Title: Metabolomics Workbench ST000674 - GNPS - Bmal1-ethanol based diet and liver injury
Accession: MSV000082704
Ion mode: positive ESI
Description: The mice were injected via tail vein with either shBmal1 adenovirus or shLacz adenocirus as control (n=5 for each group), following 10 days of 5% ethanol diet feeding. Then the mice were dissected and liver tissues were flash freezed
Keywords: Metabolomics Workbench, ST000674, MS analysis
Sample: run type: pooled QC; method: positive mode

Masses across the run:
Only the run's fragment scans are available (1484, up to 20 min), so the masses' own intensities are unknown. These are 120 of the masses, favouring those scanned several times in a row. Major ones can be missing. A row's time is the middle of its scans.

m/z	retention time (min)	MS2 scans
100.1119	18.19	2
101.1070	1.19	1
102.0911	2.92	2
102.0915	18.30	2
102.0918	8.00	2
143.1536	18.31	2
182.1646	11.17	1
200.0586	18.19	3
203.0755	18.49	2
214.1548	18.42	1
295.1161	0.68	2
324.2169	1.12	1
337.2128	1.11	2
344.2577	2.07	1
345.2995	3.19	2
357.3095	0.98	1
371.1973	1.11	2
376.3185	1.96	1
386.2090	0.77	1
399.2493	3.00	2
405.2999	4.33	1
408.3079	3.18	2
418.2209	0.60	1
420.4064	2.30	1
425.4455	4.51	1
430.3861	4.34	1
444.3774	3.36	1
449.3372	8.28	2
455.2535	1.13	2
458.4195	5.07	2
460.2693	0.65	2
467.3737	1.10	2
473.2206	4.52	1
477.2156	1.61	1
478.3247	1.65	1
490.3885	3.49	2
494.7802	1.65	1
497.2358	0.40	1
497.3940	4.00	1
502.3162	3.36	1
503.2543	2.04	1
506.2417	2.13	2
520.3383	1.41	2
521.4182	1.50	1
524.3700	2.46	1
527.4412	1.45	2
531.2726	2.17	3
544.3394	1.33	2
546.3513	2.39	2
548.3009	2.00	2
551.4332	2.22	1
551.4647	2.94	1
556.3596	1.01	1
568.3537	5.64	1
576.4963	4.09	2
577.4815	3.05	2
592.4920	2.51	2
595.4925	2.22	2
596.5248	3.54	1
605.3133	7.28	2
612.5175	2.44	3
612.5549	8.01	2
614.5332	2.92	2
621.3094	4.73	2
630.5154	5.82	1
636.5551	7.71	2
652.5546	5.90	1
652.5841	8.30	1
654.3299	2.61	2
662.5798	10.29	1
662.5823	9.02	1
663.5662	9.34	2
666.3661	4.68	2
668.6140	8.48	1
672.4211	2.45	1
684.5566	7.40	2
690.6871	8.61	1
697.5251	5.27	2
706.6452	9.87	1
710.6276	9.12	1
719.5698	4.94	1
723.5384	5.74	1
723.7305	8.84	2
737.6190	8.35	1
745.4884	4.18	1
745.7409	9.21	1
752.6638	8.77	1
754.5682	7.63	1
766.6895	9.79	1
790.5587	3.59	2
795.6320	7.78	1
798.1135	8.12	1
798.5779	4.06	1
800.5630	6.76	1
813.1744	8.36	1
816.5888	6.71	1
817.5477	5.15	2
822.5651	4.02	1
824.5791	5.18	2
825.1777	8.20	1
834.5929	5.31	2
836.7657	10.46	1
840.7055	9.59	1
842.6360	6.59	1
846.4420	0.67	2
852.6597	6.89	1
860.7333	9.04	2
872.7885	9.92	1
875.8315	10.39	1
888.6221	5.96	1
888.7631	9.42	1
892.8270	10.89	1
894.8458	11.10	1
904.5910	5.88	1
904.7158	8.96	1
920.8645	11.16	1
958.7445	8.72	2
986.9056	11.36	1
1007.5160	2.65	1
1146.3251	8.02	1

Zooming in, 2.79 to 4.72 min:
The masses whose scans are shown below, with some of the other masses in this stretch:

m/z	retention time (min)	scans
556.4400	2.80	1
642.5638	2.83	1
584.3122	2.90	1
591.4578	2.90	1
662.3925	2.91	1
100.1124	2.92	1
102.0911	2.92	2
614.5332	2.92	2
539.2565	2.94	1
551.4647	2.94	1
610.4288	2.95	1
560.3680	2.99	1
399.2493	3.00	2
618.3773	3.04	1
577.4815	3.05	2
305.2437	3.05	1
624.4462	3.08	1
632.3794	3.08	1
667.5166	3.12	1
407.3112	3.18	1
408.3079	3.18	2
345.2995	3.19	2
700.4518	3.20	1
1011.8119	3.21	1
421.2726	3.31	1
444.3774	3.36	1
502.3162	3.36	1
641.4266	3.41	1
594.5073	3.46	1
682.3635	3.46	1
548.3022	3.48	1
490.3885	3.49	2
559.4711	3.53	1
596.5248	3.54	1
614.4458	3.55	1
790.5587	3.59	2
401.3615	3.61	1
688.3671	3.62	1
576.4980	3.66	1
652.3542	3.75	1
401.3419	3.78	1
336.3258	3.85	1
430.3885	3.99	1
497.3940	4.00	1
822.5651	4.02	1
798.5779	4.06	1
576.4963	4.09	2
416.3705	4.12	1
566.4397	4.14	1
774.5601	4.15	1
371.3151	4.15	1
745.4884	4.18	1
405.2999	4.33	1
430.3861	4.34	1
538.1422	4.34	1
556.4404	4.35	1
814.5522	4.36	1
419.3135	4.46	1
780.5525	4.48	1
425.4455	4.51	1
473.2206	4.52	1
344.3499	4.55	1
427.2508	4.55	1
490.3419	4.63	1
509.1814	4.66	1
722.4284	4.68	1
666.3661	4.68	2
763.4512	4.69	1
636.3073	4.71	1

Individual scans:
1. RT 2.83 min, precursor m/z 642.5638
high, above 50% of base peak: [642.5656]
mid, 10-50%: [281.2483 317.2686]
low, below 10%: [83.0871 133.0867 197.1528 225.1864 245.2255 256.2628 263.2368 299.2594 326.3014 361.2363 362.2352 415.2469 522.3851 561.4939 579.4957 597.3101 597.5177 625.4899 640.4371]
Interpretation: Ion formula probably C38H76NO6+.
Possible structures for C38H72O6 [M+NH4]+ (probability):
4,7-di(decanoyloxy)octyl decanoate, CCCCCCCCCC(=O)OCCCC(CCC(C)OC(=O)CCCCCCCCC)OC(=O)CCCCCCCCC (0.07)
octyl 9,10-di(hexanoyloxy)octadecanoate, CCCCCCCCOC(=O)CCCCCCCC(OC(=O)CCCCC)C(CCCCCCCC)OC(=O)CCCCC (0.04)
none of these (0.89)
Annotated peaks:
642.5656 precursor
579.4957 C36H67O5+
317.2686 C18H37O4+
299.2594 C18H35O3+
281.2483 C18H33O2+
263.2368 C18H31O+
256.2628 C16H34NO+
245.2255 C18H29+
197.1528 C12H21O2+

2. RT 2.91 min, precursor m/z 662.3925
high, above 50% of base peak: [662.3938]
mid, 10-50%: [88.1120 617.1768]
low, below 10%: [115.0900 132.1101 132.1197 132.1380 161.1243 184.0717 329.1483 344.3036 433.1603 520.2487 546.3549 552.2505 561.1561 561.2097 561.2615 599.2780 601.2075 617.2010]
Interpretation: By mass alone: 132.1380 C7H18NO+, 88.1120 C5H14N+.

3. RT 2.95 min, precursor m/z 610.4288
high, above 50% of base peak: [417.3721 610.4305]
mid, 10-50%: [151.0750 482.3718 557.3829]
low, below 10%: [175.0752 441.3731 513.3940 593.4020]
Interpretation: C34H60NO8+; most likely C34H56O8 as [M+NH4]+. No structure assigned. Likely class: Prenol lipids.
Possible structures for C34H56O8 [M+NH4]+ (probability):
Cc1c(OC2OC(C(=O)O)C(O)C(O)C2O)cc2c(c1C)OC(C)(CCCC(C)CCCC(C)CCCC(C)C)CC2 (in silico) (0.19)
none of these (0.81)
Annotated peaks:
610.4305 precursor
593.4020 C34H57O8+
557.3829 C34H53O6+
441.3731 C30H49O2+
417.3721 C28H49O2+
175.0752 C11H11O2+
151.0750 C9H11O2+

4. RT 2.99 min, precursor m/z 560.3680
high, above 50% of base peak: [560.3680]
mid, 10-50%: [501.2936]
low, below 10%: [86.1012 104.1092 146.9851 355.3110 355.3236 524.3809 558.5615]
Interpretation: C27H56NNaO7P+; most likely C27H56NO7P as [M+Na]+. No structure assigned. Likely class: Glycerophospholipids.
Annotated peaks:
560.3680 precursor
501.2936 C24H47NaO7P+

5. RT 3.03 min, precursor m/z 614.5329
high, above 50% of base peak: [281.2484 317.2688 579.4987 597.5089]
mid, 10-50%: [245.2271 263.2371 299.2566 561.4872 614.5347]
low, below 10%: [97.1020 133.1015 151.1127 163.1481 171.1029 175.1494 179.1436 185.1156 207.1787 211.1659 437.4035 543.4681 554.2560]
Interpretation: C36H72NO6+; most likely C36H68O6 as [M+NH4]+. No structure assigned.
Annotated peaks:
614.5347 precursor
597.5089 C36H69O6+
579.4987 C36H67O5+
561.4872 C36H65O4+
317.2688 C18H37O4+
299.2566 C18H35O3+
281.2484 C18H33O2+
263.2371 C18H31O+
245.2271 C18H29+
133.1015 C10H13+
97.1020 C7H13+

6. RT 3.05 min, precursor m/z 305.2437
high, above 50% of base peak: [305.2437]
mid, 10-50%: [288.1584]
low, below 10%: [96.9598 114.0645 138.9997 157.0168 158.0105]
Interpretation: Ion formula probably C18H34NaO2+. Another ion of the same compound would help confirm this.

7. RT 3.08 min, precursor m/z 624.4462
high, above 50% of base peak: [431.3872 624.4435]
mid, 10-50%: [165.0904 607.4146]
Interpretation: C35H62NO8+; most likely C35H58O8 as [M+NH4]+. No structure assigned. Likely class: Prenol lipids.
Possible structures for C35H58O8 [M+NH4]+ (probability):
Cc1c(C)c2c(c(C)c1OC1OC(C(=O)O)C(O)C(O)C1O)CCC(C)(CCCC(C)CCCC(C)CCCC(C)C)O2 (in silico) (0.23)
none of these (0.77)
Annotated peaks:
624.4435 precursor
431.3872 C29H51O2+
165.0904 C10H13O2+

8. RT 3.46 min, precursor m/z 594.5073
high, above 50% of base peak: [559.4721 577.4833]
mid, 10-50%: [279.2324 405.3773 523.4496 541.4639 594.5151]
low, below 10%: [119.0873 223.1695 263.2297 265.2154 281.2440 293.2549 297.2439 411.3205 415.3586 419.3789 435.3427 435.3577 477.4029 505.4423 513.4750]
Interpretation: C36H68NO5+; most likely C36H64O5 as [M+NH4]+. No structure assigned.
Annotated peaks:
594.5151 precursor
577.4833 C36H65O5+
559.4721 C36H63O4+
541.4639 C36H61O3+
523.4496 C36H59O2+
505.4423 C36H57O+
297.2439 C18H33O3+
279.2324 C18H31O2+

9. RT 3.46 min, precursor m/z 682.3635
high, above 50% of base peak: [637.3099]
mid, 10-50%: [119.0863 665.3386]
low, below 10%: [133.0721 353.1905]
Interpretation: Neutral losses: NH3 to 665.3386. By mass alone: 119.0863 C9H11+.

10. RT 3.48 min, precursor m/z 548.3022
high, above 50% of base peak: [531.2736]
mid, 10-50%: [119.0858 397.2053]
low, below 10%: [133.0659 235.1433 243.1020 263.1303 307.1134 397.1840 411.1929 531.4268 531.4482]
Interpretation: C33H42NO6+; most likely C33H38O6 as [M+NH4]+. No structure assigned.
Annotated peaks:
531.2736 C33H39O6+
397.2053 C27H27NO2+•
119.0858 C9H11+

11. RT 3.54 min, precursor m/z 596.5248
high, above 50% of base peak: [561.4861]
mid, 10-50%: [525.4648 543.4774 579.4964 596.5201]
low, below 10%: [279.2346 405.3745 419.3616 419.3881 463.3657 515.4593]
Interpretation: Ion formula probably C36H70NO5+.
Annotated peaks:
596.5201 precursor
579.4964 C36H67O5+
561.4861 C36H65O4+
543.4774 C36H63O3+
525.4648 C36H61O2+

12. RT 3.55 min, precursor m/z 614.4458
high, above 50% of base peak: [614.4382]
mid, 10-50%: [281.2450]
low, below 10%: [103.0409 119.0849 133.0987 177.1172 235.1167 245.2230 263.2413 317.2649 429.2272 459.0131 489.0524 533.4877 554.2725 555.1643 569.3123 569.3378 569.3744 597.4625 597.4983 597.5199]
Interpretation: By mass alone: 119.0849 C9H11+.

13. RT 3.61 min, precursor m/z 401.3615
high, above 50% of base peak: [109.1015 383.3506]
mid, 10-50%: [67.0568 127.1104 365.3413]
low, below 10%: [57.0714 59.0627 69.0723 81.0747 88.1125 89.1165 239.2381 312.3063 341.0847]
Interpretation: C24H49O4+; most likely C24H48O4 as [M+H]+. No structure assigned. Likely class: Fatty Acyls.
Annotated peaks:
383.3506 C24H47O3+
365.3413 C24H45O2+
239.2381 C16H31O+
109.1015 C8H13+

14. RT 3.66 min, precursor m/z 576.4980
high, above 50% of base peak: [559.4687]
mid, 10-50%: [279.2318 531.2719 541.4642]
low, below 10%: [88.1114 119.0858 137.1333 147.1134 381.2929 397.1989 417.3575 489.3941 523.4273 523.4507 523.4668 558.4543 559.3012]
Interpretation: C36H66NO4+; most likely C36H62O4 as [M+NH4]+. No structure assigned.
Annotated peaks:
559.4687 C36H63O4+
541.4642 C36H61O3+
279.2318 C18H31O2+

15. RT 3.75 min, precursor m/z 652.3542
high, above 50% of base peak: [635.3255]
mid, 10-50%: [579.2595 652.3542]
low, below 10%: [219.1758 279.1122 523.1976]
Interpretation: Ion formula probably C34H56NO7P2+.
Annotated peaks:
652.3542 precursor
635.3255 C34H53O7P2+
523.1976 C26H37O7P2+

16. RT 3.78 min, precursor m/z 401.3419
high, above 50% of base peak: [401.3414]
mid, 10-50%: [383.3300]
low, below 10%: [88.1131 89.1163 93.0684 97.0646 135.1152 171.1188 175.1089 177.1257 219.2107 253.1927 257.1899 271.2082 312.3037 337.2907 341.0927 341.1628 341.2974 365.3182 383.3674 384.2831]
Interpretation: Ion formula C27H45O2+; adduct and structure open.
Possible structures for C27H44O2 [M+H]+ (probability):
alfacalcidol, C=C1C(=CC=C2CCCC3(C)C2CCC3C(C)CCCC(C)C)CC(O)CC1O (0.27)
CC(C)CCCC(C)C1CCC2C3CC4=C5CC(O)CC(O4)C5(C)C3CCC12C (0.05)
7-Oxocholesterol, CC(C)CCCC(C)C1CCC2C3C(=O)C=C4CC(O)CCC4(C)C3CCC12C (0.05)
none of these (0.63)
Annotated peaks:
401.3414 precursor
383.3300 C27H43O+
365.3182 C27H41+
337.2907 C25H37+
257.1899 C18H25O+
219.2107 C16H27+
97.0646 C6H9O+

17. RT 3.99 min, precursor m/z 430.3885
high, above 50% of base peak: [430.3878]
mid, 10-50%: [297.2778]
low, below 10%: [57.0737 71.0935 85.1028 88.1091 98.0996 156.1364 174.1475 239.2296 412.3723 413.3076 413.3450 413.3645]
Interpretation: Ranked ion formulas (unconfirmed): C25H52NO4+ 0.45.

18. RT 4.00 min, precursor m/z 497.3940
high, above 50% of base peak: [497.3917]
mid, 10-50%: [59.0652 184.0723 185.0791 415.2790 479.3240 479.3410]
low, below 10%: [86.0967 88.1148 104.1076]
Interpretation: By mass alone: 104.1076 C5H14NO+, 86.0967 C5H12N+.

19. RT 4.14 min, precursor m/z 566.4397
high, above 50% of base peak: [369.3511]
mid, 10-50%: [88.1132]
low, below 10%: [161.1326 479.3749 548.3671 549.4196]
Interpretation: Tentatively cholesteryl galactoside, CC(C)CCCC(C)C1CCC2C3CC=C4CC(OC5OC(CO)C(O)C(O)C5O)CCC4(C)C3CCC12C or a related isomer (C33H56O6, [M+NH4]+). Likely class: Steroids and steroid derivatives.
Annotated peaks:
479.3749 C29H51O5+
369.3511 C27H45+

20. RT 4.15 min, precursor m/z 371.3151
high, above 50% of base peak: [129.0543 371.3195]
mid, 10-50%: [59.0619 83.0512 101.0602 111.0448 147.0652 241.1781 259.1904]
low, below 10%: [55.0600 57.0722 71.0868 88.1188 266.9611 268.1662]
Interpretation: Neutral formula C22H42O4 ([M+H]+); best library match Di(2-ethylhexyl) adipate, SMILES O(CC(CC)CCCC)C(=O)CCCCC(=O)OCC(CC)CCCC.
Annotated peaks:
371.3195 precursor
259.1904 C14H27O4+ from *OC(=O)CCCCC(=O)OCC(CC)CCCC
147.0652 C6H11O4+
129.0543 C6H9O3+
111.0448 C6H7O2+
101.0602 C5H9O2+

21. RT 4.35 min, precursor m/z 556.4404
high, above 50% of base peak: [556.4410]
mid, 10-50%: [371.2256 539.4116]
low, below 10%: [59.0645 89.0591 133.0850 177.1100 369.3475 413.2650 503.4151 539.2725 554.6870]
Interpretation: Ion formula probably C28H62NO9+. This spectrum alone may not be enough to confirm it.
Possible structures for C28H58O9 [M+NH4]+ (probability):
Octaethylene glycol monododecyl ether, CCCCCCCCCCCCOCCOCCOCCOCCOCCOCCOCCOCCO (0.45)
none of these (0.55)
Annotated peaks:
556.4410 precursor
371.2256 C16H35O9+
133.0850 C6H13O3+
89.0591 C4H9O2+

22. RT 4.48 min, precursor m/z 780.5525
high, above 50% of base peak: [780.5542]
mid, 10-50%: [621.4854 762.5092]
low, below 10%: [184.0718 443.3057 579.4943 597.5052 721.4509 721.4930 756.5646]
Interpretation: Ion formula C44H79NO8P+; adduct and structure open.

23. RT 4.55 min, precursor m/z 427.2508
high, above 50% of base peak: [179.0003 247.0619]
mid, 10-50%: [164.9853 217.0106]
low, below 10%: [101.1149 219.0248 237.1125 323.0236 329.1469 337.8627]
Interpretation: Ranked ion formulas (unconfirmed): C23H39O5S+ 0.76. Assuming C23H39O5S+: fragments: 247.0619 C10H15O5S+, 237.1125 C13H17O4+, 179.0003 C5H7O5S+, 164.9853 C4H5O5S+.

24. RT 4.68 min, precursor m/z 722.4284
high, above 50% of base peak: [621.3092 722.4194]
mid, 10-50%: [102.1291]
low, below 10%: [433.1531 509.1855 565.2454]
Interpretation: Ranked ion formulas (unconfirmed): C33H65NNaO14+ 0.08.

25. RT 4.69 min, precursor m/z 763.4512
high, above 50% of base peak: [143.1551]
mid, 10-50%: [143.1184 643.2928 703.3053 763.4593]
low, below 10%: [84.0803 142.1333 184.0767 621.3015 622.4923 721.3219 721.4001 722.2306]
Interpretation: By mass alone: 143.1551 C8H19N2+, 143.1184 C7H15N2O+.

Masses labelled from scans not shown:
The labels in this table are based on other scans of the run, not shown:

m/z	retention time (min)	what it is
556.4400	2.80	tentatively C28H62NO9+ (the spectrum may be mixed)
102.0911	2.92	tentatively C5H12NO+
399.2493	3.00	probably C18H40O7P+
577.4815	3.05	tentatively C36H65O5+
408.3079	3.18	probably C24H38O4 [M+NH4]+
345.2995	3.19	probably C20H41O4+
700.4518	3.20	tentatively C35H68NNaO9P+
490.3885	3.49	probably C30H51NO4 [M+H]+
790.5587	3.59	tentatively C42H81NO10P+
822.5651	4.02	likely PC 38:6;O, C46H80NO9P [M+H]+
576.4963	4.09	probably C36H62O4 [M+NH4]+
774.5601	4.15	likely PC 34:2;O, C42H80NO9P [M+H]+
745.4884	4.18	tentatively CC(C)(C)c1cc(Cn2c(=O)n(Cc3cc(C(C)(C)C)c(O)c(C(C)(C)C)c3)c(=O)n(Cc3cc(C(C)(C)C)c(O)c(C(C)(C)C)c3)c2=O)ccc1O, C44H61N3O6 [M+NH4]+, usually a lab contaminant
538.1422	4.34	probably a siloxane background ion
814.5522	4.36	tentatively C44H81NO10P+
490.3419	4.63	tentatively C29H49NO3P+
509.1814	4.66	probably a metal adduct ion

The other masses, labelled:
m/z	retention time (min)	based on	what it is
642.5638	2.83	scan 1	tentatively C38H76NO6+
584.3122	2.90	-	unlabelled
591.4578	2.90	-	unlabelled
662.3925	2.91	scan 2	unlabelled
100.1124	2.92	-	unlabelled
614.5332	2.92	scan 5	probably C36H68O6 [M+NH4]+
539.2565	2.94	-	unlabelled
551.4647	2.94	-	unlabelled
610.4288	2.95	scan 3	probably C34H56O8 [M+NH4]+
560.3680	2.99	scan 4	probably C27H56NO7P [M+Na]+
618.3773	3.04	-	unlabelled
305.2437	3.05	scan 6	tentatively C18H34NaO2+
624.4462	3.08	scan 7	probably C35H58O8 [M+NH4]+
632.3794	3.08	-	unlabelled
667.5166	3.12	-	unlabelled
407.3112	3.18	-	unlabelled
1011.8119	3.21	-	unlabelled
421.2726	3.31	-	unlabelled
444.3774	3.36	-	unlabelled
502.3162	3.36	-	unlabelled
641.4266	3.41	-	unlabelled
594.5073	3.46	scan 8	probably C36H64O5 [M+NH4]+
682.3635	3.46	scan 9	unlabelled
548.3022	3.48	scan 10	probably C33H38O6 [M+NH4]+
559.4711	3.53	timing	probably [M+H-H2O]+ of the molecule that gives 594.5073 (C36H64O5)
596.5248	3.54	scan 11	tentatively C36H70NO5+
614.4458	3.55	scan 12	unlabelled
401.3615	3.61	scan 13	probably C24H48O4 [M+H]+
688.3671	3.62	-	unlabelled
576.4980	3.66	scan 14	probably C36H62O4 [M+NH4]+
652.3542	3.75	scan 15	tentatively C34H56NO7P2+
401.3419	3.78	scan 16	C27H45O2+
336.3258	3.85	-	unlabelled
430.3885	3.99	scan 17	unlabelled
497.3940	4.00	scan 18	unlabelled
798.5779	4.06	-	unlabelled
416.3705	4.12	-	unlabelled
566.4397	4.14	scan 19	tentatively cholesteryl galactoside or an isomer, C33H56O6 [M+NH4]+
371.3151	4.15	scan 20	putatively Di(2-ethylhexyl) adipate, C22H42O4 [M+H]+, usually a lab contaminant
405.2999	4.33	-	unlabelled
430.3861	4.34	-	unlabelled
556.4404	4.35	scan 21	tentatively C28H62NO9+
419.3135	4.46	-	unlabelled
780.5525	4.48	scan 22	probably C44H79NO8P+
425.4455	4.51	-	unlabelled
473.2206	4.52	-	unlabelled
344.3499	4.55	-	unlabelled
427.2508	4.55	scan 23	unlabelled
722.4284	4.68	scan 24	unlabelled
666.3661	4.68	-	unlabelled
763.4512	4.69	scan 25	unlabelled
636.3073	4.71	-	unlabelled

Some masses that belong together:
- At 3.46 min, 2 masses probably come from one molecule, C36H64O5: 594.5073 [M+NH4]+ and 559.4711 [M+H-H2O]+.